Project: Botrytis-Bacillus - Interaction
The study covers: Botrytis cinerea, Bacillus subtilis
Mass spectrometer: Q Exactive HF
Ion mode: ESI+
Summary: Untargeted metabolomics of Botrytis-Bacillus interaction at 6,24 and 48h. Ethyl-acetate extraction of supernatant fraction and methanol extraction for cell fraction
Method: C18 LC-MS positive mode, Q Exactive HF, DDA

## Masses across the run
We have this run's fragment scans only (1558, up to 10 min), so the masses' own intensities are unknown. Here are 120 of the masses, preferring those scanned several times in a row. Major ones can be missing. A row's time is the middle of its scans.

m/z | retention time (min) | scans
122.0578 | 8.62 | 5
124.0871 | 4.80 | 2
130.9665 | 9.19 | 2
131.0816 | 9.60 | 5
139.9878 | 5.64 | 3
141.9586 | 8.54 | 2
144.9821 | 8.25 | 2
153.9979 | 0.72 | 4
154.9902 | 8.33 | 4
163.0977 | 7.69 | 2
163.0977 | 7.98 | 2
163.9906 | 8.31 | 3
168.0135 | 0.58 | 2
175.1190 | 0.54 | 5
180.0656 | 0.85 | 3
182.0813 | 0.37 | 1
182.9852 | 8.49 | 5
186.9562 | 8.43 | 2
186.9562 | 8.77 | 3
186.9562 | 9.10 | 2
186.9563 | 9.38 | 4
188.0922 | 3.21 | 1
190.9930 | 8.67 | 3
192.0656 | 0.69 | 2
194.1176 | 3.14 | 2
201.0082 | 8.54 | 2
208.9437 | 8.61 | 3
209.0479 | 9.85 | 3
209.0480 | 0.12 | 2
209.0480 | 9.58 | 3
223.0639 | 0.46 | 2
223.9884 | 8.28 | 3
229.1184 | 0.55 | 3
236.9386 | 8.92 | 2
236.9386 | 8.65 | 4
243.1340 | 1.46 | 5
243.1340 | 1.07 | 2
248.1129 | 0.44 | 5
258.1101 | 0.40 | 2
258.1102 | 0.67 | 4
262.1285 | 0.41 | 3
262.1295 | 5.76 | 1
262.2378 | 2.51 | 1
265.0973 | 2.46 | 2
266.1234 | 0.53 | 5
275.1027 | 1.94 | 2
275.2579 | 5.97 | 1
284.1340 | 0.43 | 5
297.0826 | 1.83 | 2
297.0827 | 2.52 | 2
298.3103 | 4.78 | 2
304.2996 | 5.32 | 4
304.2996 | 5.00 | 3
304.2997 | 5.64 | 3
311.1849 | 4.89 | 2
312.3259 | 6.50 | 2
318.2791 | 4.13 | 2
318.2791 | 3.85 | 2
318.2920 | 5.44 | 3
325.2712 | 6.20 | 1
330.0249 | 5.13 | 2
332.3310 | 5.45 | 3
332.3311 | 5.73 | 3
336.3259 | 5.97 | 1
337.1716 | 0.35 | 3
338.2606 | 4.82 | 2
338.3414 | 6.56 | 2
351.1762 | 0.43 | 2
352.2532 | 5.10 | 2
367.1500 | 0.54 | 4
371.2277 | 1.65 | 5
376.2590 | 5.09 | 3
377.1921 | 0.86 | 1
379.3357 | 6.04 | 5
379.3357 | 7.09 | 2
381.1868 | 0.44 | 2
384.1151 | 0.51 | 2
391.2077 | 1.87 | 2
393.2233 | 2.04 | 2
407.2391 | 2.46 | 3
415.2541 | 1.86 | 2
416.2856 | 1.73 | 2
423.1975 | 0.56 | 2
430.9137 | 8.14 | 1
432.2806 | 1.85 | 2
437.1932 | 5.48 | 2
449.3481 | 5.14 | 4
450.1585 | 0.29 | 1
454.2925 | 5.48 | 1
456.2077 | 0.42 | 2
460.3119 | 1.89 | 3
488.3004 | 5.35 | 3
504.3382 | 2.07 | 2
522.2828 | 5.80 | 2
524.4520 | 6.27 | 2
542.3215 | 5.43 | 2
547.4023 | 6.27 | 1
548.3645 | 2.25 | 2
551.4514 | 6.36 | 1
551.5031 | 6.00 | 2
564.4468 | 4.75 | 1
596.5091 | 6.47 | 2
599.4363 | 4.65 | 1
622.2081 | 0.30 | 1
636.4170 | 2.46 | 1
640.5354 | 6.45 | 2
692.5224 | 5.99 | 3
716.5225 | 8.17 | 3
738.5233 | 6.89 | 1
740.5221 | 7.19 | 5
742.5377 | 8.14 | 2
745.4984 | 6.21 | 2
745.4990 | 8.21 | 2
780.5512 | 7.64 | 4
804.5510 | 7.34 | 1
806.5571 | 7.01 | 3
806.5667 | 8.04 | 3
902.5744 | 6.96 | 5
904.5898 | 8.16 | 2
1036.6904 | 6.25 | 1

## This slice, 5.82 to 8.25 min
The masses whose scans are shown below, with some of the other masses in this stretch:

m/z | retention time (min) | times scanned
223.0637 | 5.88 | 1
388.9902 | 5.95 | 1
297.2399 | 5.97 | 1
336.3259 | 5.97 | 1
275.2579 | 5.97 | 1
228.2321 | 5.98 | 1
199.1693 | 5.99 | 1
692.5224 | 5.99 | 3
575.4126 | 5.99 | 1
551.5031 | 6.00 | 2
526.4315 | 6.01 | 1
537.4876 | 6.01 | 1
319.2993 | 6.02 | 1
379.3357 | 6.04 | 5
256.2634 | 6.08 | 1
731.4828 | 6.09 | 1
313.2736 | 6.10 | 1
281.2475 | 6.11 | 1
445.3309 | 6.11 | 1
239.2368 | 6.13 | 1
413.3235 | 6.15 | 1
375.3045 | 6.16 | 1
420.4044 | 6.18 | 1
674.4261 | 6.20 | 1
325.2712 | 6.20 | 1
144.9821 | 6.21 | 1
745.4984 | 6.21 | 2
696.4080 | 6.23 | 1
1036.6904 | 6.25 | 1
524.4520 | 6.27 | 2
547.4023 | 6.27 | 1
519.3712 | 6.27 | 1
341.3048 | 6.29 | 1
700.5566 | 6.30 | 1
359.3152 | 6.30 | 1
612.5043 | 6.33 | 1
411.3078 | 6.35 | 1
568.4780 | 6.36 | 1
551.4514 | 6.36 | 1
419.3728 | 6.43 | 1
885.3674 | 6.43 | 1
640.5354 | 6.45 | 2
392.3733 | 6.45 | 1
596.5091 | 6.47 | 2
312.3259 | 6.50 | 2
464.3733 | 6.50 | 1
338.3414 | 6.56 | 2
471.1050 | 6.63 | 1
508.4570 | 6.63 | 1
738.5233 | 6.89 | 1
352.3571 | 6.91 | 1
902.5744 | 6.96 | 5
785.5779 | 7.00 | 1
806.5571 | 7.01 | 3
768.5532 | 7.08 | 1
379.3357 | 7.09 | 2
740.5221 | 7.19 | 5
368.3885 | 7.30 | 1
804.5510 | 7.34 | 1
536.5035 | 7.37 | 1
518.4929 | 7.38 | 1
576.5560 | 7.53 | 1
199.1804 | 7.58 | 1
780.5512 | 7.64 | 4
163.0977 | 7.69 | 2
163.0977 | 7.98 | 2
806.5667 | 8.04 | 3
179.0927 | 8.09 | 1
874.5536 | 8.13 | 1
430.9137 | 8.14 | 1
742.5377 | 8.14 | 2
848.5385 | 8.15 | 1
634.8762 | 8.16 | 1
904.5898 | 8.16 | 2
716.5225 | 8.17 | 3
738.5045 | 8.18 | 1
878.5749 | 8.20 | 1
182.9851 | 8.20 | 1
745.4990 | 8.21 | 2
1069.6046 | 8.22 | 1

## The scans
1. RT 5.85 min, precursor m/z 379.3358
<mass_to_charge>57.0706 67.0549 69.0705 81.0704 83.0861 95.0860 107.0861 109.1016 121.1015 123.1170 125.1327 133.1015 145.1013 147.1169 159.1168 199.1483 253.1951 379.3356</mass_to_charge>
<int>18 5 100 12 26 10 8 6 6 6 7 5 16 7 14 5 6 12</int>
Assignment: Composition C28H43+; not identified further. Class: Steroids and steroid derivatives.
Assigned peaks:
- 379.3356 C28H43+ precursor
- 253.1951 C19H25+
- 199.1483 C15H19+
- 159.1168 C12H15+
- 147.1169 C11H15+
- 145.1013 C11H13+
- 133.1015 C10H13+
- 125.1327 C9H17+
- 123.1170 C9H15+
- 121.1015 C9H13+
- 109.1016 C8H13+
- 107.0861 C8H11+
- 95.0860 C7H11+
- 83.0861 C6H11+
- 81.0704 C6H9+
- 69.0705 C5H9+
- 67.0549 C5H7+
- 57.0706 C4H9+
Chance of each structure:
- Ergosterol, CC(C)C(C)C=CC(C)C1CCC2C3=CC=C4CC(O)CCC4(C)C3CCC21C as [M+H-H2O]+, p=0.26
- CC(C)C(C)C=CC(C)C1CCC2C3C(O)C=C4CC(O)CCC4(C)C3CCC12C as [M+H-2H2O]+, p=0.08
- CC1=C(C=CC2=CCCC3(C)C2CCC3C(C)C=CC(C)C(C)C)CC(O)CC1 as [M+H-H2O]+, p=0.04
- ergosta-7,22-diene-3beta,6beta-diol, CC(C)C(C)C=CC(C)C1CCC2C3=CC(O)C4CC(O)CCC4(C)C3CCC21C as [M+H-2H2O]+, p=0.03
- something else, p=0.59

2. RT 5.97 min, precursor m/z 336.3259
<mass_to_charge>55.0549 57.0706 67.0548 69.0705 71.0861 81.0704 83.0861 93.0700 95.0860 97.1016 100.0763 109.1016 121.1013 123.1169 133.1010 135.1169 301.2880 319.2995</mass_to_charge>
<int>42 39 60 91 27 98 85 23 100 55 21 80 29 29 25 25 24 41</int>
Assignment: Tentatively the lipid FA 22:2 amide (C22H41NO, [M+H]+).
Assigned peaks:
- 319.2995 C22H39O+
- 135.1169 C10H15+
- 133.1010 C10H13+
- 123.1169 C9H15+
- 121.1013 C9H13+
- 109.1016 C8H13+
- 100.0763 C5H10NO+
- 97.1016 C7H13+
- 95.0860 C7H11+
- 93.0700 C7H9+
- 83.0861 C6H11+
- 81.0704 C6H9+
- 71.0861 C5H11+
- 69.0705 C5H9+
- 67.0548 C5H7+
- 57.0706 C4H9+
- 55.0549 C4H7+

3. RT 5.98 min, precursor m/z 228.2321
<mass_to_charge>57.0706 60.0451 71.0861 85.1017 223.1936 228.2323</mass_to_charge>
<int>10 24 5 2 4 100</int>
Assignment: Ion C14H30NO+, likely [M+H]+ of C14H29NO; structure open.
Assigned peaks:
- 228.2323 C14H30NO+ precursor
- 85.1017 C6H13+
- 71.0861 C5H11+
- 60.0451 C2H6NO+
- 57.0706 C4H9+
Chance of each structure for C14H29NO [M+H]+:
- N-dodecylacetamide, CCCCCCCCCCCCNC(C)=O, p=0.48
- something else, p=0.52

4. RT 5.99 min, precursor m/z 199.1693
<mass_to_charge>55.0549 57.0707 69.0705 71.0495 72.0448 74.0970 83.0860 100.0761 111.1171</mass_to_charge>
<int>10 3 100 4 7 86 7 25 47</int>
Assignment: Ion C12H23O2+, likely [M+H]+ of C12H22O2; structure open.
Assigned peaks:
- 111.1171 C8H15+
- 83.0860 C6H11+
- 69.0705 C5H9+
- 55.0549 C4H7+

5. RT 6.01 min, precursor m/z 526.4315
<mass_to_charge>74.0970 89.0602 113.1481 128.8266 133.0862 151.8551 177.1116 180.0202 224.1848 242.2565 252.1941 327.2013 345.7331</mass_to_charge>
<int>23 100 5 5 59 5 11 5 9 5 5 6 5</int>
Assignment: Composition C27H60NO8+; not identified further. Class: Organooxygen compounds.
Assigned peaks:
- 327.2013 C14H31O8+

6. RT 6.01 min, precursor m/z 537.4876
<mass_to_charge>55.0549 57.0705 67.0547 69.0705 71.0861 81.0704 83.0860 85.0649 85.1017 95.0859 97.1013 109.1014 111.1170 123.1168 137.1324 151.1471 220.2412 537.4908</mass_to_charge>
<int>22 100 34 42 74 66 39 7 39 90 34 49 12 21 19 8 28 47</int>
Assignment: Composition C34H65O4+; not identified further. Class: Glycerolipids.
Assigned peaks:
- 537.4908 C34H65O4+ precursor
- 137.1324 C10H17+
- 123.1168 C9H15+
- 111.1170 C8H15+
- 109.1014 C8H13+
- 97.1013 C7H13+
- 95.0859 C7H11+
- 85.1017 C6H13+
- 85.0649 C5H9O+
- 83.0860 C6H11+
- 81.0704 C6H9+
- 71.0861 C5H11+
- 69.0705 C5H9+
- 67.0547 C5H7+
- 57.0705 C4H9+
- 55.0549 C4H7+

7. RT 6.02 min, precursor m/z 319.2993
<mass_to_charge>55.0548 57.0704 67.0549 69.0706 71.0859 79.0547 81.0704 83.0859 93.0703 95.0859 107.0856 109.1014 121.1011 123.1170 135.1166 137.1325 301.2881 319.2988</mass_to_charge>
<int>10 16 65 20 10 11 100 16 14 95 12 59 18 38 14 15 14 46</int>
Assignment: Elutes with scan 2, and together they fit one molecule, C22H41NO, as [M+H]+ there and [M+H-NH3]+ here. The ion is then C22H39O+.
Assigned peaks:
- 319.2988 C22H39O+ precursor
- 137.1325 C10H17+
- 135.1166 C10H15+
- 123.1170 C9H15+
- 121.1011 C9H13+
- 109.1014 C8H13+
- 107.0856 C8H11+
- 95.0859 C7H11+
- 93.0703 C7H9+
- 83.0859 C6H11+
- 81.0704 C6H9+
- 79.0547 C6H7+
- 71.0859 C5H11+
- 69.0706 C5H9+
- 67.0549 C5H7+
- 57.0704 C4H9+
- 55.0548 C4H7+

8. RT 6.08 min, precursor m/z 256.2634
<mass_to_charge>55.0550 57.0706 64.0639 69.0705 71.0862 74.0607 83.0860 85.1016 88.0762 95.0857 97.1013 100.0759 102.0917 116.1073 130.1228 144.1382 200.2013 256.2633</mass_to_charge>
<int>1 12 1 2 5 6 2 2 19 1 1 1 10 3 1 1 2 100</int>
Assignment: Putatively Palmitamide (C16H33NO, [M+H]+): C(CCCCCCCCCCCCC)CC(N)=O In shorthand, FA 16:0 amide. Branching and double-bond position are not determined by this spectrum.
Assigned peaks:
- 256.2633 C16H34NO+ precursor
- 144.1382 C8H18NO+
- 130.1228 C7H16NO+
- 116.1073 C6H14NO+
- 102.0917 C5H12NO+
- 100.0759 C5H10NO+
- 97.1013 C7H13+
- 95.0857 C7H11+
- 88.0762 C4H10NO+
- 85.1016 C6H13+
- 83.0860 C6H11+
- 74.0607 C3H8NO+
- 71.0862 C5H11+
- 69.0705 C5H9+
- 57.0706 C4H9+
- 55.0550 C4H7+

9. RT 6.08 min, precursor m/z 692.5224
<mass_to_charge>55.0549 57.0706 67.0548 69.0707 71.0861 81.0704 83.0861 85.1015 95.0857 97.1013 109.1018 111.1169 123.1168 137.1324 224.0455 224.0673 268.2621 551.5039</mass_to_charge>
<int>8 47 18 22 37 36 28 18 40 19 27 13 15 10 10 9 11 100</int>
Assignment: [M+H]+ of PE 32:0, C37H74NO8P (rule-based lipid annotation). Only the total of carbons and double bonds is known.
Assigned peaks:
- 551.5039 C35H67O4+
- 137.1324 C10H17+
- 123.1168 C9H15+
- 111.1169 C8H15+
- 109.1018 C8H13+
- 97.1013 C7H13+
- 95.0857 C7H11+
- 85.1015 C6H13+
- 83.0861 C6H11+
- 81.0704 C6H9+
- 71.0861 C5H11+
- 69.0707 C5H9+
- 67.0548 C5H7+
- 57.0706 C4H9+
- 55.0549 C4H7+

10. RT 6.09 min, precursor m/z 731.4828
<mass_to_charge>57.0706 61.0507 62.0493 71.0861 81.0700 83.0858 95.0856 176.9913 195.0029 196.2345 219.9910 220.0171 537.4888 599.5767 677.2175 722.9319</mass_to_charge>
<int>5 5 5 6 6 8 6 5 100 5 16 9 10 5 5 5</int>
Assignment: Ion C37H73NaO10P+, likely [M+Na]+ of C37H73O10P; structure open. Class: Glycerophospholipids.
Assigned peaks:
- 537.4888 C34H65O4+
- 195.0029 C3H9NaO6P+
- 95.0856 C7H11+
- 83.0858 C6H11+
- 81.0700 C6H9+
- 71.0861 C5H11+
- 57.0706 C4H9+

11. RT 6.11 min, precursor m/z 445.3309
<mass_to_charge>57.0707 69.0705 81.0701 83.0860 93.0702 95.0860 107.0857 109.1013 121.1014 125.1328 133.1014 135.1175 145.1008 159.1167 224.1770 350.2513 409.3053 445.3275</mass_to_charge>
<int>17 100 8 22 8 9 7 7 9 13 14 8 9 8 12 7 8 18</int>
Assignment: Composition C28H45O4+; not identified further.
Assigned peaks:
- 445.3275 C28H45O4+ precursor
- 159.1167 C12H15+
- 145.1008 C11H13+
- 135.1175 C10H15+
- 133.1014 C10H13+
- 125.1328 C9H17+
- 121.1014 C9H13+
- 109.1013 C8H13+
- 107.0857 C8H11+
- 95.0860 C7H11+
- 93.0702 C7H9+
- 83.0860 C6H11+
- 81.0701 C6H9+
- 69.0705 C5H9+
- 57.0707 C4H9+

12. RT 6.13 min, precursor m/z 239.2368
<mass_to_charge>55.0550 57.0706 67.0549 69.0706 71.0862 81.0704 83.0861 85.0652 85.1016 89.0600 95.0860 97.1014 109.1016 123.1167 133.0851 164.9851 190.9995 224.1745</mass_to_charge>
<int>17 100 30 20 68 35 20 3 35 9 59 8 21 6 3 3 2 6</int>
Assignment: Composition C16H31O+; not identified further. Class: Fatty Acyls.
Assigned peaks:
- 123.1167 C9H15+
- 109.1016 C8H13+
- 97.1014 C7H13+
- 95.0860 C7H11+
- 85.1016 C6H13+
- 83.0861 C6H11+
- 81.0704 C6H9+
- 71.0862 C5H11+
- 69.0706 C5H9+
- 67.0549 C5H7+
- 57.0706 C4H9+
- 55.0550 C4H7+

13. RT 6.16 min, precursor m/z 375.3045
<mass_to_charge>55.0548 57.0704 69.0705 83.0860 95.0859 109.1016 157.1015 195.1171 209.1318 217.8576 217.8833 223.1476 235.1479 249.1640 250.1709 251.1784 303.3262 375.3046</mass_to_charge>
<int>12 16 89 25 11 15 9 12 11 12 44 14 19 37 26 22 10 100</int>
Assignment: Composition C28H39+; not identified further.
Assigned peaks:
- 375.3046 C28H39+ precursor
- 249.1640 C19H21+
- 235.1479 C18H19+
- 195.1171 C15H15+
- 157.1015 C12H13+
- 109.1016 C8H13+
- 95.0859 C7H11+
- 83.0860 C6H11+
- 69.0705 C5H9+
- 57.0704 C4H9+
- 55.0548 C4H7+

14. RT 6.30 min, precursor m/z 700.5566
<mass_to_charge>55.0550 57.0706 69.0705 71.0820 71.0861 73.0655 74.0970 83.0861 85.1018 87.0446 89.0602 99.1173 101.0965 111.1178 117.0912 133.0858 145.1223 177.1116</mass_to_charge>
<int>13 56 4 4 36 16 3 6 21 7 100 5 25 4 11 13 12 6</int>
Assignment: Ion C36H78NO11+, likely [M+NH4]+ of C36H74O11; structure open.
Assigned peaks:
- 177.1116 C8H17O4+
- 145.1223 C8H17O2+
- 133.0858 C6H13O3+
- 117.0912 C6H13O2+
- 111.1178 C8H15+
- 101.0965 C6H13O+
- 99.1173 C7H15+
- 89.0602 C4H9O2+
- 87.0446 C4H7O2+
- 85.1018 C6H13+
- 83.0861 C6H11+
- 73.0655 C4H9O+
- 71.0861 C5H11+
- 57.0706 C4H9+
- 55.0550 C4H7+
Chance of each structure for C36H74O11 [M+NH4]+:
- CCCCCCCCCCCCCCCCOCCOCCOCCOCCOCCOCCOCCOCCOCCOCCO, p=0.51
- something else, p=0.49

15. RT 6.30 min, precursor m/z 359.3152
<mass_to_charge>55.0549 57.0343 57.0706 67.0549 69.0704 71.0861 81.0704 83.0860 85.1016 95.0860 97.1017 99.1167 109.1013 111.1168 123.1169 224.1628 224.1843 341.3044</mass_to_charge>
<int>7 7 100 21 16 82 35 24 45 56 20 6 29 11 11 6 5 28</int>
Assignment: Lipid MG 18:0 (C21H42O4, [M+H]+), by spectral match. Branching and the place of the chain on the backbone are not determined.
Assigned peaks:
- 123.1169 C9H15+
- 111.1168 C8H15+
- 109.1013 C8H13+
- 99.1167 C7H15+
- 97.1017 C7H13+
- 95.0860 C7H11+
- 85.1016 C6H13+
- 83.0860 C6H11+
- 81.0704 C6H9+
- 71.0861 C5H11+
- 69.0704 C5H9+
- 67.0549 C5H7+
- 57.0706 C4H9+
- 57.0343 C3H5O+
- 55.0549 C4H7+

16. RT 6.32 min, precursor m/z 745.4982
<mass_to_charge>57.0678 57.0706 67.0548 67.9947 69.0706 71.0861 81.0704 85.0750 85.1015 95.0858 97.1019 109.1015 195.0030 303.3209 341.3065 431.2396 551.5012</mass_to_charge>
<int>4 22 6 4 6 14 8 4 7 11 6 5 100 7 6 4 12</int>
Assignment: Ion C38H75NaO10P+, likely [M+Na]+ of C38H75O10P; structure open.
Assigned peaks:
- 551.5012 C33H68NaO4+
- 341.3065 C21H41O3+
- 195.0030 C3H9NaO6P+
- 109.1015 C8H13+
- 97.1019 C7H13+
- 95.0858 C7H11+
- 85.1015 C6H13+
- 81.0704 C6H9+
- 71.0861 C5H11+
- 69.0706 C5H9+
- 67.0548 C5H7+
- 57.0706 C4H9+

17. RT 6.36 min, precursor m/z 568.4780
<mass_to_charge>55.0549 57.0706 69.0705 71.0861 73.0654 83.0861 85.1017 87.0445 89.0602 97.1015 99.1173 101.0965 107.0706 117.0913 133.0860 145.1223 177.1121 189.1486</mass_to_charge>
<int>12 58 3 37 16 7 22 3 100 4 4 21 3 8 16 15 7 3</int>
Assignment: Tentatively CCCCCCCCCCCCOCCOCCOCCOCCOCCOCCOCCOCCCC or a related isomer (C30H62O8, [M+NH4]+). Class: Organooxygen compounds.
Assigned peaks:
- 145.1223 C8H17O2+
- 117.0913 C6H13O2+
- 101.0965 C6H13O+
- 99.1173 C7H15+
- 85.1017 C6H13+
- 83.0861 C6H11+
- 73.0654 C4H9O+
- 71.0861 C5H11+
- 57.0706 C4H9+
- 55.0549 C4H7+

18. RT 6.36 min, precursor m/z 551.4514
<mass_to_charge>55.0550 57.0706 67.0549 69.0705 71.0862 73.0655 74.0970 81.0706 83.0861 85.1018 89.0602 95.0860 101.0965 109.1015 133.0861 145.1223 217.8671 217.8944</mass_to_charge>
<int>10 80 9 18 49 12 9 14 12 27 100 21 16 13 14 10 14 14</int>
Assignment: Comes out with scan 17, and the two masses fit one molecule, C30H62O8, as [M+NH4]+ there and [M+H]+ here. So this ion is probably C30H63O8+.
Assigned peaks:
- 145.1223 C8H17O2+
- 109.1015 C8H13+
- 101.0965 C6H13O+
- 95.0860 C7H11+
- 85.1018 C6H13+
- 83.0861 C6H11+
- 81.0706 C6H9+
- 73.0655 C4H9O+
- 71.0862 C5H11+
- 69.0705 C5H9+
- 67.0549 C5H7+
- 57.0706 C4H9+
- 55.0550 C4H7+

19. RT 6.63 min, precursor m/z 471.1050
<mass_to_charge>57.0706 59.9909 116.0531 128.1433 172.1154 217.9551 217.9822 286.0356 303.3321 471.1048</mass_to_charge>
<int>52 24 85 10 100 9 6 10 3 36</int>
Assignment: Probably not a sample metabolite as such: aluminium adduct ion, AlC17H25O12Na+.

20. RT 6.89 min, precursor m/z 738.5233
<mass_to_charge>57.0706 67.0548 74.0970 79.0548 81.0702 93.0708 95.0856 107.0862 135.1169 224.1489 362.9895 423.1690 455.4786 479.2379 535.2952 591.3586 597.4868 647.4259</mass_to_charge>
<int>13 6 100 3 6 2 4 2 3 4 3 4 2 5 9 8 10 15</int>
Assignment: Small ions: 81.0702 C6H9+, 74.0970 C4H12N+, 67.0548 C5H7+. No confident formula. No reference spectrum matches.

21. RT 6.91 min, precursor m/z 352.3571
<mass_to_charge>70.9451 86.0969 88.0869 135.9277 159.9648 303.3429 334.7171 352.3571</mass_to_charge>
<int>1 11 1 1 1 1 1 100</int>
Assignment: Tentative composition C23H46NO+.
Assigned peaks:
- 352.3571 C23H46NO+ precursor
- 86.0969 C5H12N+

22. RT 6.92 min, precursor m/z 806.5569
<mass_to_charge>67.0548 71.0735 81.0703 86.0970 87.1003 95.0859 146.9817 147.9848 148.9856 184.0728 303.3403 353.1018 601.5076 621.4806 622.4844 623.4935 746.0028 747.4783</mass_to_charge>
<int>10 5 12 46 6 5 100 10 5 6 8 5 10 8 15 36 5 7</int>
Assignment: Likely the lipid PC 36:4 (C44H80NO8P, [M+Na]+). What was isolated is the M+2 isotope of that ion.

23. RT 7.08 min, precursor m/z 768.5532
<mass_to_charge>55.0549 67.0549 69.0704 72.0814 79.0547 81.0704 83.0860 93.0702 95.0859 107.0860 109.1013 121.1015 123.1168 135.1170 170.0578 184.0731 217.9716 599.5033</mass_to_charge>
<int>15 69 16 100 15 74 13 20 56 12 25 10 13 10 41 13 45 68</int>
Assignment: Tentatively CCCCCC=CCC=CCCCCCCCC(=O)OCC(COP(=O)(O)OCCN(C)C)OC(=O)CCCCCCCC=CCC=CCCCCC or a related isomer (C43H78NO8P, [M+H]+).
Assigned peaks:
- 599.5033 C39H67O4+
- 184.0731 C5H15NO4P+
- 170.0578 C4H13NO4P+
- 135.1170 C10H15+
- 123.1168 C9H15+
- 121.1015 C9H13+
- 109.1013 C8H13+
- 107.0860 C8H11+
- 95.0859 C7H11+
- 93.0702 C7H9+
- 83.0860 C6H11+
- 81.0704 C6H9+
- 79.0547 C6H7+
- 72.0814 C4H10N+
- 69.0704 C5H9+
- 67.0549 C5H7+
- 55.0549 C4H7+

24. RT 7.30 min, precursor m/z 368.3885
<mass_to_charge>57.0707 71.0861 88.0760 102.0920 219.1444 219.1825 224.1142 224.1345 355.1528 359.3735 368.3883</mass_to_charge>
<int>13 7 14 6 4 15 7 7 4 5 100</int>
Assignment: Tentative composition C24H50NO+.

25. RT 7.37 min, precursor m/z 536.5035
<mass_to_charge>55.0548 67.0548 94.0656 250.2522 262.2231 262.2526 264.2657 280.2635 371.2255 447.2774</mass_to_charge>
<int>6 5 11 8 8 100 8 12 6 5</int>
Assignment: Tentatively the lipid Cer 34:2;O2 (C34H65NO3, [M+H]+).
Assigned peaks:
- 280.2635 C18H34NO+
- 262.2526 C18H32N+
- 94.0656 C6H8N+
- 67.0548 C5H7+
- 55.0548 C4H7+

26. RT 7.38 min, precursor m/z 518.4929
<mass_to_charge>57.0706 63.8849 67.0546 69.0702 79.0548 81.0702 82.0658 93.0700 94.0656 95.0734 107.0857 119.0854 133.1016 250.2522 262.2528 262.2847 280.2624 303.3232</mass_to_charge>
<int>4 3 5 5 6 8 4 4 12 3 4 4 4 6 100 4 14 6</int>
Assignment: Tentatively the lipid Cer 34:2;O2 (C34H65NO3, [M+H-H2O]+).
Assigned peaks:
- 262.2528 C18H32N+
- 107.0857 C8H11+
- 94.0656 C6H8N+
- 81.0702 C6H9+
- 79.0548 C6H7+
- 69.0702 C5H9+
- 67.0546 C5H7+
- 57.0706 C4H9+

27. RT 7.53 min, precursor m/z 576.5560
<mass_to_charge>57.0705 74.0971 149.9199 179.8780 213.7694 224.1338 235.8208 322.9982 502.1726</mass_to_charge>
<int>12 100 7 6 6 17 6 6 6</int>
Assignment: Small ions: 74.0971 C4H12N+, 57.0705 C4H9+. No confident formula. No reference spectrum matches.

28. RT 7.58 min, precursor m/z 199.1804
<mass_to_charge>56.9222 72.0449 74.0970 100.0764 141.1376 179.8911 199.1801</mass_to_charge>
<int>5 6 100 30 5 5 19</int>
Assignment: Ion C11H23N2O+, likely [M+H]+ of C11H22N2O; structure open.
Assigned peaks:
- 199.1801 C11H23N2O+ precursor
- 100.0764 C5H10NO+
- 74.0970 C4H12N+
- 72.0449 C3H6NO+
Chance of each structure for C11H22N2O [M+H]+:
- 3-cyclohexyl-1,1-diethylurea, CCN(CC)C(=O)NC1CCCCC1, p=0.19
- something else, p=0.81

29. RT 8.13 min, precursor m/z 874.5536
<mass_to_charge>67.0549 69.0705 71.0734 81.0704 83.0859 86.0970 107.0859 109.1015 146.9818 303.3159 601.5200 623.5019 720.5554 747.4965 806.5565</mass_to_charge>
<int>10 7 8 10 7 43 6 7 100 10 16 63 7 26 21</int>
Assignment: Small ions: 109.1015 C8H13+, 107.0859 C8H11+, 86.0970 C5H12N+, 83.0859 C6H11+, 81.0704 C6H9+, 69.0705 C5H9+. No confident formula. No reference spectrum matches.

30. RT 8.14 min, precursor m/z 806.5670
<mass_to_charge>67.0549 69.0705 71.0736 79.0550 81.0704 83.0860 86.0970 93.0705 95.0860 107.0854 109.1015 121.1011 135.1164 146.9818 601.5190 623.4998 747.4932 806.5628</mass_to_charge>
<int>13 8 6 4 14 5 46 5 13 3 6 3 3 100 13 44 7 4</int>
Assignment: Ion C44H82NNaO8P+, likely [M+Na]+ of C44H82NO8P; structure open. Class: Glycerophospholipids.
Assigned peaks:
- 806.5628 C44H82NNaO8P+ precursor
- 747.4932 C41H73NaO8P+
- 146.9818 C2H5NaO4P+
- 109.1015 C8H13+
- 95.0860 C7H11+
- 93.0705 C7H9+
- 86.0970 C5H12N+
- 83.0860 C6H11+
- 81.0704 C6H9+
- 69.0705 C5H9+
- 67.0549 C5H7+

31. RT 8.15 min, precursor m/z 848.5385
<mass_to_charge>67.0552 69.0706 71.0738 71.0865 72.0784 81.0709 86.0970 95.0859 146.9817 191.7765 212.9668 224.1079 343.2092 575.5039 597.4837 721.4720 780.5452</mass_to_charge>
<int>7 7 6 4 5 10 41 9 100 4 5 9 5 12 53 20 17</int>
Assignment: Small ions: 95.0859 C7H11+, 86.0970 C5H12N+. No confident formula. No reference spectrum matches.

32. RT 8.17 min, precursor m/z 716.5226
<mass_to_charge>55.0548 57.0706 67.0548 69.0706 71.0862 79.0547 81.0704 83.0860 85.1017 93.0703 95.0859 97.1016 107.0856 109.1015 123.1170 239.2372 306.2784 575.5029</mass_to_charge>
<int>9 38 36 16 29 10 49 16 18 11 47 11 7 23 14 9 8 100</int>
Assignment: Level 3: PE 34:2 | C39H74NO8P | [M+H]+.
Assigned peaks:
- 575.5029 C37H67O4+
- 239.2372 C16H31O+
- 123.1170 C9H15+
- 109.1015 C8H13+
- 107.0856 C8H11+
- 97.1016 C7H13+
- 95.0859 C7H11+
- 93.0703 C7H9+
- 85.1017 C6H13+
- 83.0860 C6H11+
- 81.0704 C6H9+
- 79.0547 C6H7+
- 71.0862 C5H11+
- 69.0706 C5H9+
- 67.0548 C5H7+
- 57.0706 C4H9+
- 55.0548 C4H7+

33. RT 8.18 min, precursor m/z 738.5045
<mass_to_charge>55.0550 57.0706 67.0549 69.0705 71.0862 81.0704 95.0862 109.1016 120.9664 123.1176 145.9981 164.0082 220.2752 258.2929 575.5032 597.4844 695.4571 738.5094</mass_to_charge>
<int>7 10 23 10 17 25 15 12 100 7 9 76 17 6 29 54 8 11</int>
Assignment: Appears at about the same time as scan 32, and the two masses fit one molecule, C39H74NO8P, as [M+H]+ there and [M+Na]+ here. That would make the ion C39H74NNaO8P+.
Assigned peaks:
- 738.5094 C39H74NNaO8P+ precursor
- 164.0082 C2H8NNaO4P+
- 145.9981 C2H6NNaO3P+
- 123.1176 C9H15+
- 109.1016 C8H13+
- 95.0862 C7H11+
- 81.0704 C6H9+
- 71.0862 C5H11+
- 69.0705 C5H9+
- 67.0549 C5H7+
- 57.0706 C4H9+
- 55.0550 C4H7+

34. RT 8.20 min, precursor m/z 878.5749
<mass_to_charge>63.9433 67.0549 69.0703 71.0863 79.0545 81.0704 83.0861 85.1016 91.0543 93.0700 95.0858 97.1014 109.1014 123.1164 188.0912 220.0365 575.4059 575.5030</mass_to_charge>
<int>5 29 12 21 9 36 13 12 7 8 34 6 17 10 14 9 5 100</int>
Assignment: Tentatively CCCCCC=CCC=CCCCCCCCC(=O)OC(COC(=O)CCCCCCCCCCCCCCC)COP(=O)(O)OCCNCC1(O)OCC(O)C(O)C1O or a related isomer (C45H84NO13P, [M+H]+).
Assigned peaks:
- 575.5030 C37H67O4+
- 220.0365 C7H11NO5P+
- 188.0912 C8H14NO4+
- 123.1164 C9H15+
- 109.1014 C8H13+
- 97.1014 C7H13+
- 95.0858 C7H11+
- 93.0700 C7H9+
- 91.0543 C7H7+
- 85.1016 C6H13+
- 83.0861 C6H11+
- 81.0704 C6H9+
- 79.0545 C6H7+
- 71.0863 C5H11+
- 69.0703 C5H9+
- 67.0549 C5H7+

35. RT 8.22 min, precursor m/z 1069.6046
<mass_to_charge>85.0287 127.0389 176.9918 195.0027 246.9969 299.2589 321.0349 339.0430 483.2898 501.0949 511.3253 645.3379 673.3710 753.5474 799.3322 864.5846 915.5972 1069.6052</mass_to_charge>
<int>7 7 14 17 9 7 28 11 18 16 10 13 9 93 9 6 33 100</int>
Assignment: Tentative composition C50H95NaO20P+.
Assigned peaks:
- 1069.6052 C50H95NaO20P+ precursor
- 673.3710 C32H59NaO11P+
- 645.3379 C30H55NaO11P+
- 511.3253 C26H48NaO8+
- 483.2898 C33H39O3+
- 299.2589 C18H35O3+
- 195.0027 C3H9NaO6P+
- 176.9918 C3H7NaO5P+
- 127.0389 C6H7O3+
- 85.0287 C4H5O2+

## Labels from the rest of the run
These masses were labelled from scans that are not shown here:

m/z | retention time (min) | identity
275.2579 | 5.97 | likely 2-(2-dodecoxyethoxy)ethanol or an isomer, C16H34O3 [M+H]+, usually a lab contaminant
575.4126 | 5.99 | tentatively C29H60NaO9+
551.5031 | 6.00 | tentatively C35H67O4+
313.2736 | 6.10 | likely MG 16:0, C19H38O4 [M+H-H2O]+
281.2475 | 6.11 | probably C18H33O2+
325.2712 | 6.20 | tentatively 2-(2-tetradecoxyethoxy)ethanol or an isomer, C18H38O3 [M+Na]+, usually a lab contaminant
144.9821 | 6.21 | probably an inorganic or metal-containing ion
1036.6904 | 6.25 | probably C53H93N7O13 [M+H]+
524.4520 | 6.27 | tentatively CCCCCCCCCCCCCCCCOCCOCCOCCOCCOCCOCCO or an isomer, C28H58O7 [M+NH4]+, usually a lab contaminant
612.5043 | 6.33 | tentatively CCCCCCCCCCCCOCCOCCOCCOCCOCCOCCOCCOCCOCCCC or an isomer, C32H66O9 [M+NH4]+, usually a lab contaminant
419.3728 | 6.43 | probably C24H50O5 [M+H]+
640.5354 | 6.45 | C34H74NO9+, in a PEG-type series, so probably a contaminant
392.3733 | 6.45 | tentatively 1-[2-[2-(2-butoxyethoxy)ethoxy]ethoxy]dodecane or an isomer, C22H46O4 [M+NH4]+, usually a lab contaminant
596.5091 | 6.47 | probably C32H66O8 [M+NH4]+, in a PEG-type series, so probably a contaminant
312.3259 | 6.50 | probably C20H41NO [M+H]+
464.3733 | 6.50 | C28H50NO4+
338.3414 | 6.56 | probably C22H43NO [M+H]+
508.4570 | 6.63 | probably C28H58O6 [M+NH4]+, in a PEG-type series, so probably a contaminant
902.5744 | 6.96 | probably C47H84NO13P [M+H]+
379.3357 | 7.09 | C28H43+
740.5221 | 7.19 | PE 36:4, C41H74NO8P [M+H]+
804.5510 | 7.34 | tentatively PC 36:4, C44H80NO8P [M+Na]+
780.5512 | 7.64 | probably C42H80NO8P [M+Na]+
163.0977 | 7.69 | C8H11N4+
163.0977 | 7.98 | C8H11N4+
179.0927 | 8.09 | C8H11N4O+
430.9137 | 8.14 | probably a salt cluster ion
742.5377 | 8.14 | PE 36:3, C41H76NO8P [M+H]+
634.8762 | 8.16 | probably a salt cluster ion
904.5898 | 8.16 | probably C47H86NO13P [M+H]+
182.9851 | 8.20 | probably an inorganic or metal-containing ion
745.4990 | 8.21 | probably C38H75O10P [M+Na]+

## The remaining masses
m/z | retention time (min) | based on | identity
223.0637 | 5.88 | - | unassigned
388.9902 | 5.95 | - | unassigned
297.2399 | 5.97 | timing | probably [M+Na]+ of the molecule that gives 275.2579 (likely 2-(2-dodecoxyethoxy)ethanol or an isomer), usually a lab contaminant
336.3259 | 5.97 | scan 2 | tentatively FA 22:2 amide, C22H41NO [M+H]+, usually a lab contaminant
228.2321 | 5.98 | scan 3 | probably C14H29NO [M+H]+
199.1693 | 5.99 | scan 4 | probably C12H22O2 [M+H]+
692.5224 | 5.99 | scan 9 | PE 32:0, C37H74NO8P [M+H]+
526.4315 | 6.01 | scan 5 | C27H60NO8+
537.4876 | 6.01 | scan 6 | C34H65O4+
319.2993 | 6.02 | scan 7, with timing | probably [M+H-NH3]+ of the molecule that gives 336.3259 (tentatively FA 22:2 amide), usually a lab contaminant
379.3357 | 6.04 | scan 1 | C28H43+
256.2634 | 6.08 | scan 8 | putatively Palmitamide or an isomer, C16H33NO [M+H]+, usually a lab contaminant
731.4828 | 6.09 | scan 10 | probably C37H73O10P [M+Na]+
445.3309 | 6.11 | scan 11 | C28H45O4+
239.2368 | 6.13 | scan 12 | C16H31O+
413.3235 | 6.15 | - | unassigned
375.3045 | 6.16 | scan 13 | C28H39+
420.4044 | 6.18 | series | likely an ethoxylated polymer, one of a series with steps of C2H4O
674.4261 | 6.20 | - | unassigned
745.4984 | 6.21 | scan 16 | probably C38H75O10P [M+Na]+
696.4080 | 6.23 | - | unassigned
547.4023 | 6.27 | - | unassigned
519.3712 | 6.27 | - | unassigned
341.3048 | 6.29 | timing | probably [M+H-H2O]+ of the molecule that gives 359.3152 (putatively MG 18:0)
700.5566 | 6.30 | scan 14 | probably C36H74O11 [M+NH4]+, in a PEG-type series, so probably a contaminant
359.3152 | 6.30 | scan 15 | putatively MG 18:0, C21H42O4 [M+H]+
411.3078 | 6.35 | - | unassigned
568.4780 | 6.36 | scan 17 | tentatively CCCCCCCCCCCCOCCOCCOCCOCCOCCOCCOCCOCCCC or an isomer, C30H62O8 [M+NH4]+, usually a lab contaminant
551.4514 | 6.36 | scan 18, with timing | probably [M+H]+ of the molecule that gives 568.4780 (tentatively CCCCCCCCCCCCOCCOCCOCCOCCOCCOCCOCCOCCCC or an isomer), usually a lab contaminant
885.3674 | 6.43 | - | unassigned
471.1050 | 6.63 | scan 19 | probably an aluminium adduct ion
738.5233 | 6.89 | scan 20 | unassigned
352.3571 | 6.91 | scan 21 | tentatively C23H46NO+
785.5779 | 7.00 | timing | probably [M+NH4]+ of the molecule that gives 768.5532 (C43H78NO8P)
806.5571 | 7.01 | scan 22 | perhaps an isotope peak of C44H80NNaO8P+
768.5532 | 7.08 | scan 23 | tentatively CCCCCC=CCC=CCCCCCCCC(=O)OCC(COP(=O)(O)OCCN(C)C)OC(=O)CCCCCCCC=CCC=CCCCCC or an isomer, C43H78NO8P [M+H]+
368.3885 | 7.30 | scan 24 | tentatively C24H50NO+
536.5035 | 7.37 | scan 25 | tentatively Cer 34:2;O2, C34H65NO3 [M+H]+
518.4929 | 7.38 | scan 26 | tentatively Cer 34:2;O2, C34H65NO3 [M+H-H2O]+
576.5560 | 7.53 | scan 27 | unassigned
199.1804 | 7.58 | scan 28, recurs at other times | probably C11H22N2O [M+H]+ (perhaps background, or a peak's tail)
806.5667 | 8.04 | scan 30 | probably C44H82NO8P [M+Na]+
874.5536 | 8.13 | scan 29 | unassigned
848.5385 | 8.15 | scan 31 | unassigned
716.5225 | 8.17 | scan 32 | PE 34:2, C39H74NO8P [M+H]+
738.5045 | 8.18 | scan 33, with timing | probably [M+Na]+ of the molecule that gives 716.5225 (PE 34:2)
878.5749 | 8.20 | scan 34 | tentatively CCCCCC=CCC=CCCCCCCCC(=O)OC(COC(=O)CCCCCCCCCCCCCCC)COP(=O)(O)OCCNCC1(O)OCC(O)C(O)C1O or an isomer, C45H84NO13P [M+H]+
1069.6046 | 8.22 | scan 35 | tentatively C50H95NaO20P+

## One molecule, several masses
- At 5.97 min, 2 masses probably come from one molecule, tentatively FA 22:2 amide (C22H41NO), usually a lab contaminant: 336.3259 [M+H]+ and 319.2993 [M+H-NH3]+.
- At 5.97 min, 2 masses probably come from one molecule, likely 2-(2-dodecoxyethoxy)ethanol or an isomer (C16H34O3), usually a lab contaminant: 275.2579 [M+H]+ and 297.2399 [M+Na]+.
- At 6.30 min, 2 masses probably come from one molecule, putatively MG 18:0 (C21H42O4): 359.3152 [M+H]+ and 341.3048 [M+H-H2O]+.
- At 6.36 min, 2 masses probably come from one molecule, tentatively CCCCCCCCCCCCOCCOCCOCCOCCOCCOCCOCCOCCCC or an isomer (C30H62O8), usually a lab contaminant: 568.4780 [M+NH4]+ and 551.4514 [M+H]+.
- At 7.08 min, 2 masses probably come from one molecule, tentatively CCCCCC=CCC=CCCCCCCCC(=O)OCC(COP(=O)(O)OCCN(C)C)OC(=O)CCCCCCCC=CCC=CCCCCC or an isomer (C43H78NO8P): 768.5532 [M+H]+ and 785.5779 [M+NH4]+.
- At 8.17 min, 2 masses probably come from one molecule, PE 34:2 (C39H74NO8P): 716.5225 [M+H]+ and 738.5045 [M+Na]+.